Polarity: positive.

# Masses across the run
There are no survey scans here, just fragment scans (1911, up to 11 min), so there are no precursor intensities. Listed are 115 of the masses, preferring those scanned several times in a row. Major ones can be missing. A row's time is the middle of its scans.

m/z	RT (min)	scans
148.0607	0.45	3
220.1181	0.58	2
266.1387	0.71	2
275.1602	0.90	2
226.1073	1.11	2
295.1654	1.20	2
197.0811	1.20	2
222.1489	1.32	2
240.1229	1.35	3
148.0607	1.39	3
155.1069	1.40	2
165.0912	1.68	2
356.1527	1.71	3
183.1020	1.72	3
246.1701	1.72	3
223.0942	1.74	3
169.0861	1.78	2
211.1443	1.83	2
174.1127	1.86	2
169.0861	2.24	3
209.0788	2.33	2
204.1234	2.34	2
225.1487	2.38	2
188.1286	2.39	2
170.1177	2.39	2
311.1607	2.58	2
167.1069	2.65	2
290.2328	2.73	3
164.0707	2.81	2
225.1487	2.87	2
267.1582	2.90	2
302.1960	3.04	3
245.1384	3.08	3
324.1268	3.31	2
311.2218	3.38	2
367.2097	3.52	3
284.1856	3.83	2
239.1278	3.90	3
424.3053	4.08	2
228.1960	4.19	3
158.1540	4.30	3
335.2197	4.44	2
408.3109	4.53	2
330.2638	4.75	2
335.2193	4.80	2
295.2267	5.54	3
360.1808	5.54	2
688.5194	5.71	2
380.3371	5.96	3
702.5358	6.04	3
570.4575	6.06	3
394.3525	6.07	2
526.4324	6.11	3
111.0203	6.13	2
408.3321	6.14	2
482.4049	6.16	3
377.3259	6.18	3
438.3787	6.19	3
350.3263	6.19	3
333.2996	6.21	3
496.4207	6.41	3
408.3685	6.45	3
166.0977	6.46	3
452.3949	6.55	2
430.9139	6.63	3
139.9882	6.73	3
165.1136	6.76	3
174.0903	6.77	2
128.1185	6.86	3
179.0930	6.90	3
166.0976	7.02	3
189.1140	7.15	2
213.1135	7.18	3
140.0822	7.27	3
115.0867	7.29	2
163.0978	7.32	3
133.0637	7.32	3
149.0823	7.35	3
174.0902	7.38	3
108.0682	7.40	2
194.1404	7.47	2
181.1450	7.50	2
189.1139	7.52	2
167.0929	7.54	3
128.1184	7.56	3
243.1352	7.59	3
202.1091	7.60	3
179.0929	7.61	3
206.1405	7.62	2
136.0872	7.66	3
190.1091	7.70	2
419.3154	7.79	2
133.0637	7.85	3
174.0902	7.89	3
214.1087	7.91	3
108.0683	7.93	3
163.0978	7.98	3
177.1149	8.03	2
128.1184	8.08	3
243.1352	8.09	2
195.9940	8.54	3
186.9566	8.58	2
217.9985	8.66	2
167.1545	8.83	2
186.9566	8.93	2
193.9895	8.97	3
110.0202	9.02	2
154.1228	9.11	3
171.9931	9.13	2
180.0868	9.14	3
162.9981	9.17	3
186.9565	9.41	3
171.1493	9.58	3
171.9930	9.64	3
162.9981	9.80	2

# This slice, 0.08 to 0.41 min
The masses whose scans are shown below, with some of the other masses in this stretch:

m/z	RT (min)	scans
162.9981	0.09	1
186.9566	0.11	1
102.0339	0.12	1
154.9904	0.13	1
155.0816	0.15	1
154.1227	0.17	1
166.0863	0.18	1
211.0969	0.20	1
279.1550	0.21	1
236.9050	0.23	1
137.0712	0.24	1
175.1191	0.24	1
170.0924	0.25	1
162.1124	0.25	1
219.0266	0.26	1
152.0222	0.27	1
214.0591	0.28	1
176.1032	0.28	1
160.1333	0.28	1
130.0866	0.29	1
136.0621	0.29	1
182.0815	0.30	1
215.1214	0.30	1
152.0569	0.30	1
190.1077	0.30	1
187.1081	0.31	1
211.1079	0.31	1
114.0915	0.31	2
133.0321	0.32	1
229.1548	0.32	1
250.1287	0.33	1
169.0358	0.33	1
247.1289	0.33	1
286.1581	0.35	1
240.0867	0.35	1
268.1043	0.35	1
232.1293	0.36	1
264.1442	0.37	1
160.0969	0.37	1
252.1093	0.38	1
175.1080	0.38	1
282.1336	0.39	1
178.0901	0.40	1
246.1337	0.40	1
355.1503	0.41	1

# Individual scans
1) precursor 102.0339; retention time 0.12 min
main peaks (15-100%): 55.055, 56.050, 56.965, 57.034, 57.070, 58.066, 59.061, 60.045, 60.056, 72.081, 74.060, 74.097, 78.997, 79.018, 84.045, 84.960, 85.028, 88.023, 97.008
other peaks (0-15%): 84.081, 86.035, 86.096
Unassigned.

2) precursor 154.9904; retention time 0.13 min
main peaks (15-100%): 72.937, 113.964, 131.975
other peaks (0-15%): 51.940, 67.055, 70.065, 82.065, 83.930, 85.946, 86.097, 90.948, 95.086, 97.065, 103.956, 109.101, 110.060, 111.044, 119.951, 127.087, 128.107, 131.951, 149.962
Reads as inorganic or metal-containing ion. Estimated probability 0.80.

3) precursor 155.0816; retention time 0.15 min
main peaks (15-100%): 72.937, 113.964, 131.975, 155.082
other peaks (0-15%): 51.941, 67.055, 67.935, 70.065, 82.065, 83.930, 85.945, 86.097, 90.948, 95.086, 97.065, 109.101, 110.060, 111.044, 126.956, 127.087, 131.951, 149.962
Likely formula C7H10N2O2 ([M+H]+, ion C7H11N2O2+). Some main peaks are unassigned, so the spectrum may be mixed.

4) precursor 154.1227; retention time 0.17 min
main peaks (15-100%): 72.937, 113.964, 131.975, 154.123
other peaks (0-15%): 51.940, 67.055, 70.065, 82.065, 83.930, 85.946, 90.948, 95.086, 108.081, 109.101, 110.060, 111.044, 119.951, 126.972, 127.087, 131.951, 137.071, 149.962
Reads as inorganic or metal-containing ion. Estimated probability 0.80.

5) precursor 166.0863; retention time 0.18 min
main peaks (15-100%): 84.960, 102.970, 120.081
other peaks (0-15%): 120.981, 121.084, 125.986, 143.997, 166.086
Composition C9H12NO2+; not identified further. Some main peaks are unassigned, so the spectrum may be mixed.

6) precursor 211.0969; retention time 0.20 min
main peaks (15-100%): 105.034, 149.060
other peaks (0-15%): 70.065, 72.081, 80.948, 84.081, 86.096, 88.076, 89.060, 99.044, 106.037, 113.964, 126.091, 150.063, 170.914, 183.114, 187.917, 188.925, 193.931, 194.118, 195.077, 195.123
Fragments with one fitting formula: 88.076 C4H10NO+, 70.065 C4H8N+.

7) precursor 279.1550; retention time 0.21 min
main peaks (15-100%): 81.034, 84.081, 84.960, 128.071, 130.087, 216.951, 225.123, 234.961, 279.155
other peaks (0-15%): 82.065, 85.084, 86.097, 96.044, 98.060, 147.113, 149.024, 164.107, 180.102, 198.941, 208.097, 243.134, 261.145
Likely formula C11H22N2O6 ([M+H]+, ion C11H23N2O6+). Estimated probability 0.99. Likely class: Carboxylic acids and derivatives.
Structure candidates for C11H22N2O6 [M+H]+, most likely first: NC(CCCCNCC(=O)C(O)C(O)CO)C(=O)O: 44% | NC(CCCCNCC1(O)OCC(O)C1O)C(=O)O: 7% | something else: 49%
Peak formulas, by exact mass: 81.034 C5H5O+ | 82.065 C5H8N+ | 84.081 C5H10N+ | 86.097 C5H12N+ | 96.044 C5H6NO+ | 98.060 C5H8NO+ | 128.071 C6H10NO2+ | 130.087 C6H12NO2+ | 147.113 C6H15N2O2+ | 149.024 C8H5O3+ | 164.107 C10H14NO+ | 180.102 C10H14NO2+ | 208.097 C11H14NO3+ | 225.123 C11H17N2O3+ (3 H2O lost) | 243.134 C11H19N2O4+ (2 H2O lost) | 261.145 C11H21N2O5+ (H2O lost) | 279.155 precursor

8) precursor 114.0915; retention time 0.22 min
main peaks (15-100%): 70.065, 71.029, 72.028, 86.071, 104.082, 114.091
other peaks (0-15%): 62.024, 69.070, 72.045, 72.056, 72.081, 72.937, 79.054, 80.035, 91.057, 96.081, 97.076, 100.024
Likely formula C6H11NO ([M+H]+, ion C6H12NO+).

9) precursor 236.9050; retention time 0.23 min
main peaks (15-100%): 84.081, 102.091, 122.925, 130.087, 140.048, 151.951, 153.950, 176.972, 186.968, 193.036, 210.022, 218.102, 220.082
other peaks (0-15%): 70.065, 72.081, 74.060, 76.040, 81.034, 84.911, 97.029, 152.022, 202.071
Unassigned.

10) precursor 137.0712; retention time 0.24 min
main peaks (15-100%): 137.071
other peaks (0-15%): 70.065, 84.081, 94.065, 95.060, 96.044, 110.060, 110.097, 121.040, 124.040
Composition C7H9N2O+; not identified further. Estimated probability 1.00.
Peak formulas, by exact mass: 70.065 C4H8N+ (C3HNO lost) | 94.065 C6H8N+ (HNCO lost) | 95.060 C5H7N2+ (C2H2O lost) | 96.044 C5H6NO+ (C2H3N lost) | 110.060 C6H8NO+ (HCN lost) | 121.040 C6H5N2O+ (CH4 lost) | 137.071 precursor

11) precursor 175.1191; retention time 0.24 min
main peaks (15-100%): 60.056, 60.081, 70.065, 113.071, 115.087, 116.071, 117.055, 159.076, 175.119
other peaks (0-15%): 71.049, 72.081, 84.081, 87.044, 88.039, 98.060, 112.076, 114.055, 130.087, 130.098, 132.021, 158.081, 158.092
[M+H]+ of C6H14N4O2, probably Arginine, NC(N)=NCCCC(N)C(=O)O. Estimated probability 0.89. Likely class: Carboxylic acids and derivatives.
Structure candidates for C6H14N4O2 [M+H]+, most likely first: Arginine, NC(N)=NCCCC(N)C(=O)O: 89% | something else: 11%
Peak formulas, by exact mass: 60.081 C3H10N+ | 70.065 C4H8N+ | 71.049 C4H7O+ | 84.081 C5H10N+ (CH5N3O2 lost) | 87.044 C4H7O2+ (C2H8N4 lost) | 98.060 C5H8NO+ (CH7N3O lost) | 113.071 C5H9N2O+ (CH6N2O lost) | 114.055 C5H8NO2+ (CH7N3 lost) | 115.087 C5H11N2O+ (CH4N2O lost) | 116.071 C5H10NO2+ (piece *CCCC(N)C(=O)O) | 130.098 C5H12N3O+ (CH3NO lost) | 158.092 C6H12N3O2+ (NH3 lost) | 175.119 precursor

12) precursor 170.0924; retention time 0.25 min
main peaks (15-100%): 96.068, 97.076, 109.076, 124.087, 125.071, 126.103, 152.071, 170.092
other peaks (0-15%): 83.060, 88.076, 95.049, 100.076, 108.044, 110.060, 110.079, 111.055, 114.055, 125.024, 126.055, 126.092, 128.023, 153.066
Tentative: 3-methylhistidine (C7H11N3O2, [M+H]+), Cn1cncc1CC(N)C(=O)O, or a close isomer. Could also be 1-Methyl-L-histidine (Cn1cnc(CC(N)C(=O)O)c1).
Peak formulas, by exact mass: 83.060 C4H7N2+ (C3H5NO2 lost) | 97.076 C5H9N2+ (C2H3NO2 lost) | 109.076 C6H9N2+ (CH3NO2 lost) | 124.087 C6H10N3+ (CH2O2 lost) | 125.071 C6H9N2O+ (CH3NO lost) | 126.103 C6H12N3+ (CO2 lost) | 153.066 C7H9N2O2+ (NH3 lost) | 170.092 precursor

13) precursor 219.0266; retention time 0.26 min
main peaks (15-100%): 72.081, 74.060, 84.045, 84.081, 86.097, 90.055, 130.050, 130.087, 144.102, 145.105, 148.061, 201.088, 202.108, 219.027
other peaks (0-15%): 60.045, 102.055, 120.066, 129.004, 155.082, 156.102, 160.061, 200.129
Fragments with one fitting formula: 130.050 C5H8NO3+, 102.055 C4H8NO2+, 90.055 C3H8NO2+, 84.045 C4H6NO+, 74.060 C3H8NO+, 60.045 C2H6NO+. Possible markers: 84.045 (glutamate or glutamine fragment).

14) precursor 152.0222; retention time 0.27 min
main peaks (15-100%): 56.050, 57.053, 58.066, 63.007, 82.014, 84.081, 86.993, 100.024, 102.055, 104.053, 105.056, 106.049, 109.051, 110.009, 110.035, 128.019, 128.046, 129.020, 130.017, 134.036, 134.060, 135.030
Not annotated.

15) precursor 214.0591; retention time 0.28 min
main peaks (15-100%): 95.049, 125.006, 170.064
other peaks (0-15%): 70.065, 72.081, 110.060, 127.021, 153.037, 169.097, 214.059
Best ion formula, uncertain: C6H13KN3O3+. A better scan would help confirm this. Some main peaks are unassigned, so the spectrum may be mixed.

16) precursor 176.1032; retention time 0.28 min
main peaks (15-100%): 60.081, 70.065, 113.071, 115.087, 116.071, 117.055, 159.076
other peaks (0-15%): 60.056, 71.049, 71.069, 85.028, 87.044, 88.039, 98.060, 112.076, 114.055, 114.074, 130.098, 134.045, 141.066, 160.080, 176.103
[M+H]+ of C6H13N3O3. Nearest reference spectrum Citrulline, NC(=O)NCCCC(N)C(=O)O; the fit is partial, so an isomer is as likely. Belongs to Organic acids and derivatives > Carboxylic acids and derivatives.
Peak formulas, by exact mass: 70.065 C4H8N+ | 113.071 C5H9N2O+ (CH5NO2 lost) | 114.055 C5H8NO2+ (CH6N2O lost) | 115.087 C5H11N2O+ (CH3NO2 lost) | 116.071 C5H10NO2+ (CH4N2O lost) | 130.098 C5H12N3O+ (CH2O2 lost) | 141.066 C6H9N2O2+ (H2O + NH3 lost) | 159.076 C6H11N2O3+ (NH3 lost) | 176.103 precursor

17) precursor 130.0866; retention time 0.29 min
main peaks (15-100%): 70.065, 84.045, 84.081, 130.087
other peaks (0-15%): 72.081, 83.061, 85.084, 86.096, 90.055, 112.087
Tentatively Pipecolic acid, O=C(O)C1CCCCN1 (C6H11NO2, [M+H]+). Estimated probability 0.68. Likely class: Carboxylic acids and derivatives.
Structure candidates for C6H11NO2 [M+H]+, most likely first: Pipecolic acid, O=C(O)C1CCCCN1: 68% | something else: 32%
Peak formulas, by exact mass: 70.065 C4H8N+ (C2H4O2 lost) | 84.045 C4H6NO+ (C2H6O lost) | 84.081 C5H10N+ (CH2O2 lost) | 86.096 C5H12N+ (CO2 lost) | 130.087 precursor

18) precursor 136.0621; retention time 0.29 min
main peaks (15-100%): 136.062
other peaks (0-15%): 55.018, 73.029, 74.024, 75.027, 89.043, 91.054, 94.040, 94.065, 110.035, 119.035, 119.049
Composition C5H6N5+; not identified further.

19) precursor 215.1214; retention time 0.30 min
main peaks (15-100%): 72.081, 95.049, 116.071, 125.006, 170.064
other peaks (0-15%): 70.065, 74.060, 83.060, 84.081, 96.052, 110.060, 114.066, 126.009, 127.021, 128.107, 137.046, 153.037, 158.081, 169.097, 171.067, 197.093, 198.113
Likely formula C10H18N2OS ([M+H]+, ion C10H19N2OS+). Estimated probability 0.96.
Structure candidates for C10H18N2OS [M+H]+, most likely first: CN(C)Cc1ccc(CSCCN)o1: 49% | something else: 51%
Peak formulas, by exact mass: 70.065 C4H8N+ | 72.081 C4H10N+ | 74.060 C3H8NO+ | 83.060 C4H7N2+ | 84.081 C5H10N+ | 95.049 C6H7O+ | 110.060 C6H8NO+ | 170.064 C8H12NOS+ (C2H7N lost)

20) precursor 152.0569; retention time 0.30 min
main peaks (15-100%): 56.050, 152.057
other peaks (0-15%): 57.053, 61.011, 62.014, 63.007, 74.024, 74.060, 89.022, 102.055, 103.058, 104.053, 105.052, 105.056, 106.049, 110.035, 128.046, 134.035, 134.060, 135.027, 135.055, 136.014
Composition C5H6N5O+; not identified further.

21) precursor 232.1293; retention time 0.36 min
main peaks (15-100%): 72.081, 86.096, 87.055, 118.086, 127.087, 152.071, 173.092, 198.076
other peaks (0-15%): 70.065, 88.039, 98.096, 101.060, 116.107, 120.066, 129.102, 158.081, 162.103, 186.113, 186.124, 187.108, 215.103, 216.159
Likely formula C9H17N3O4 ([M+H]+, ion C9H18N3O4+). Estimated probability 0.97.
Structure candidates for C9H17N3O4 [M+H]+, most likely first: Asn-Val, CC(C)C(NC(=O)C(N)CC(N)=O)C(=O)O: 26% | something else: 74%
Peak formulas, by exact mass: 70.065 C4H8N+ | 72.081 C4H10N+ | 86.096 C5H12N+ | 87.055 C3H7N2O+ | 88.039 C3H6NO2+ | 98.096 C6H12N+ | 101.060 C5H9O2+ | 116.107 C6H14NO+ | 118.086 C5H12NO2+ | 120.066 C4H10NO3+ | 127.087 C6H11N2O+ | 129.102 C6H13N2O+ | 152.071 C8H10NO2+ | 158.081 C7H12NO3+ (C2H6N2O lost) | 173.092 C7H13N2O3+ (C2H5NO lost) | 186.124 C8H16N3O2+ (CH2O2 lost) | 187.108 C8H15N2O3+ (CH3NO lost) | 215.103 C9H15N2O4+ (NH3 lost)

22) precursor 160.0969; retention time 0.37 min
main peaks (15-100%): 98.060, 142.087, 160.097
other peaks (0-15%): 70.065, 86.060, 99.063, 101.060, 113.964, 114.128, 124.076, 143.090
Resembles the [M+H]+ spectrum of N-methyldeoxynojirimycin (CN1CC(O)C(O)C(O)C1CO, m/z 178.1074); the precursor differs by -H2O. Ion formula C7H14NO3+. Treat the relationship as a lead only.
Peak formulas, by exact mass: 70.065 C4H8N+ (C3H6O3 lost) | 86.060 C4H8NO+ (C3H6O2 lost) | 98.060 C5H8NO+ (C2H6O2 lost) | 124.076 C7H10NO+ (2 H2O lost) | 142.087 C7H12NO2+ (H2O lost) | 160.097 precursor

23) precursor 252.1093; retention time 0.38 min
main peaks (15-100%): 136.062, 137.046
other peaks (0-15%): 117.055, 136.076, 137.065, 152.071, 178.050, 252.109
[M+H]+ of C10H13N5O3. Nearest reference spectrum Deoxyadenosine, Nc1ncnc2c1ncn2C1CC(O)C(CO)O1; the fit is partial, so an isomer is as likely. Ambiguous: 5'-deoxyadenosine (CC1OC(n2cnc3c(N)ncnc32)C(O)C1O) fits too. Belongs to Purine nucleosides.
Peak formulas, by exact mass: 117.055 C5H9O3+ | 136.062 C5H6N5+ | 252.109 precursor

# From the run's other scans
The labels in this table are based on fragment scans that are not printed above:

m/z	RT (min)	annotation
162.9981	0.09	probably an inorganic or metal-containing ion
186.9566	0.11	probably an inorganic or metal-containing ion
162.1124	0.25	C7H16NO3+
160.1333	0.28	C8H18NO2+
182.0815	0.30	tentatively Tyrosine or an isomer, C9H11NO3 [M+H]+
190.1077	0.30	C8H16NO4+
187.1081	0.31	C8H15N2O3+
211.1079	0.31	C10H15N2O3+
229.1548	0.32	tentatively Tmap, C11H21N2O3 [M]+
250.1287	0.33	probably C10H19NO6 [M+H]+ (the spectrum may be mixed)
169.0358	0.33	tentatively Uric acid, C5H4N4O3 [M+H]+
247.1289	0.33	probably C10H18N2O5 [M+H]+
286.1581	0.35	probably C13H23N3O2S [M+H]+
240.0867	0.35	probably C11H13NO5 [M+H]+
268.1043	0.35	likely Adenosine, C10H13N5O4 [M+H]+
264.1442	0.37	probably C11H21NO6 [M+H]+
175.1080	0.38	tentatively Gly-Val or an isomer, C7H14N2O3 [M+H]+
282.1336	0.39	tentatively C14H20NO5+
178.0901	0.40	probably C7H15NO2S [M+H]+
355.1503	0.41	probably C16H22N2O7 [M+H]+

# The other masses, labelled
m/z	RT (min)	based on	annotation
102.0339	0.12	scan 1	unknown
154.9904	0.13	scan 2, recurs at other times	probably an inorganic or metal-containing ion (perhaps background, or a peak's tail)
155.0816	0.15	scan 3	probably C7H10N2O2 [M+H]+ (the spectrum may be mixed)
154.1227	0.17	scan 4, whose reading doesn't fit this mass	unknown
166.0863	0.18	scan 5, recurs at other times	probably C9H12NO2+ (the spectrum may be mixed) (perhaps background, or a peak's tail)
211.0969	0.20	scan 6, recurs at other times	unknown (perhaps background, or a peak's tail)
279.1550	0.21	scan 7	probably C11H22N2O6 [M+H]+
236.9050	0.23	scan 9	unknown
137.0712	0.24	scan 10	C7H9N2O+
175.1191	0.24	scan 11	likely Arginine, C6H14N4O2 [M+H]+
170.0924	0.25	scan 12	tentatively 3-methylhistidine or an isomer, C7H11N3O2 [M+H]+
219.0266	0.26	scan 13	unknown
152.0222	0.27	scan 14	unknown
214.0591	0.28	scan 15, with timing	probably [M+K]+ of the molecule that gives 176.1032 (tentatively Citrulline or an isomer)
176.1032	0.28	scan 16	tentatively Citrulline or an isomer, C6H13N3O3 [M+H]+
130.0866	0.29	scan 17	tentatively Pipecolic acid, C6H11NO2 [M+H]+
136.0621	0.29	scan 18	probably C5H6N5+
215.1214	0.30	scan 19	probably C10H18N2OS [M+H]+
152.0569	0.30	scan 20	probably C5H6N5O+
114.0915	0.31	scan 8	probably C6H11NO [M+H]+
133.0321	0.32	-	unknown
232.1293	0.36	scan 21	probably C9H17N3O4 [M+H]+
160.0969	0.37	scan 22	C7H14NO3+
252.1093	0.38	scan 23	tentatively Deoxyadenosine or an isomer, C10H13N5O3 [M+H]+
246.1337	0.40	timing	probably [M+H-H2O]+ of the molecule that gives 264.1442 (C11H21NO6)

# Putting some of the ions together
- At 0.28 min, 2 masses probably come from one molecule, tentatively Citrulline or an isomer (C6H13N3O3): 176.1032 [M+H]+ and 214.0591 [M+K]+.
- At 0.37 min, 2 masses probably come from one molecule, C11H21NO6: 264.1442 [M+H]+ and 246.1337 [M+H-H2O]+.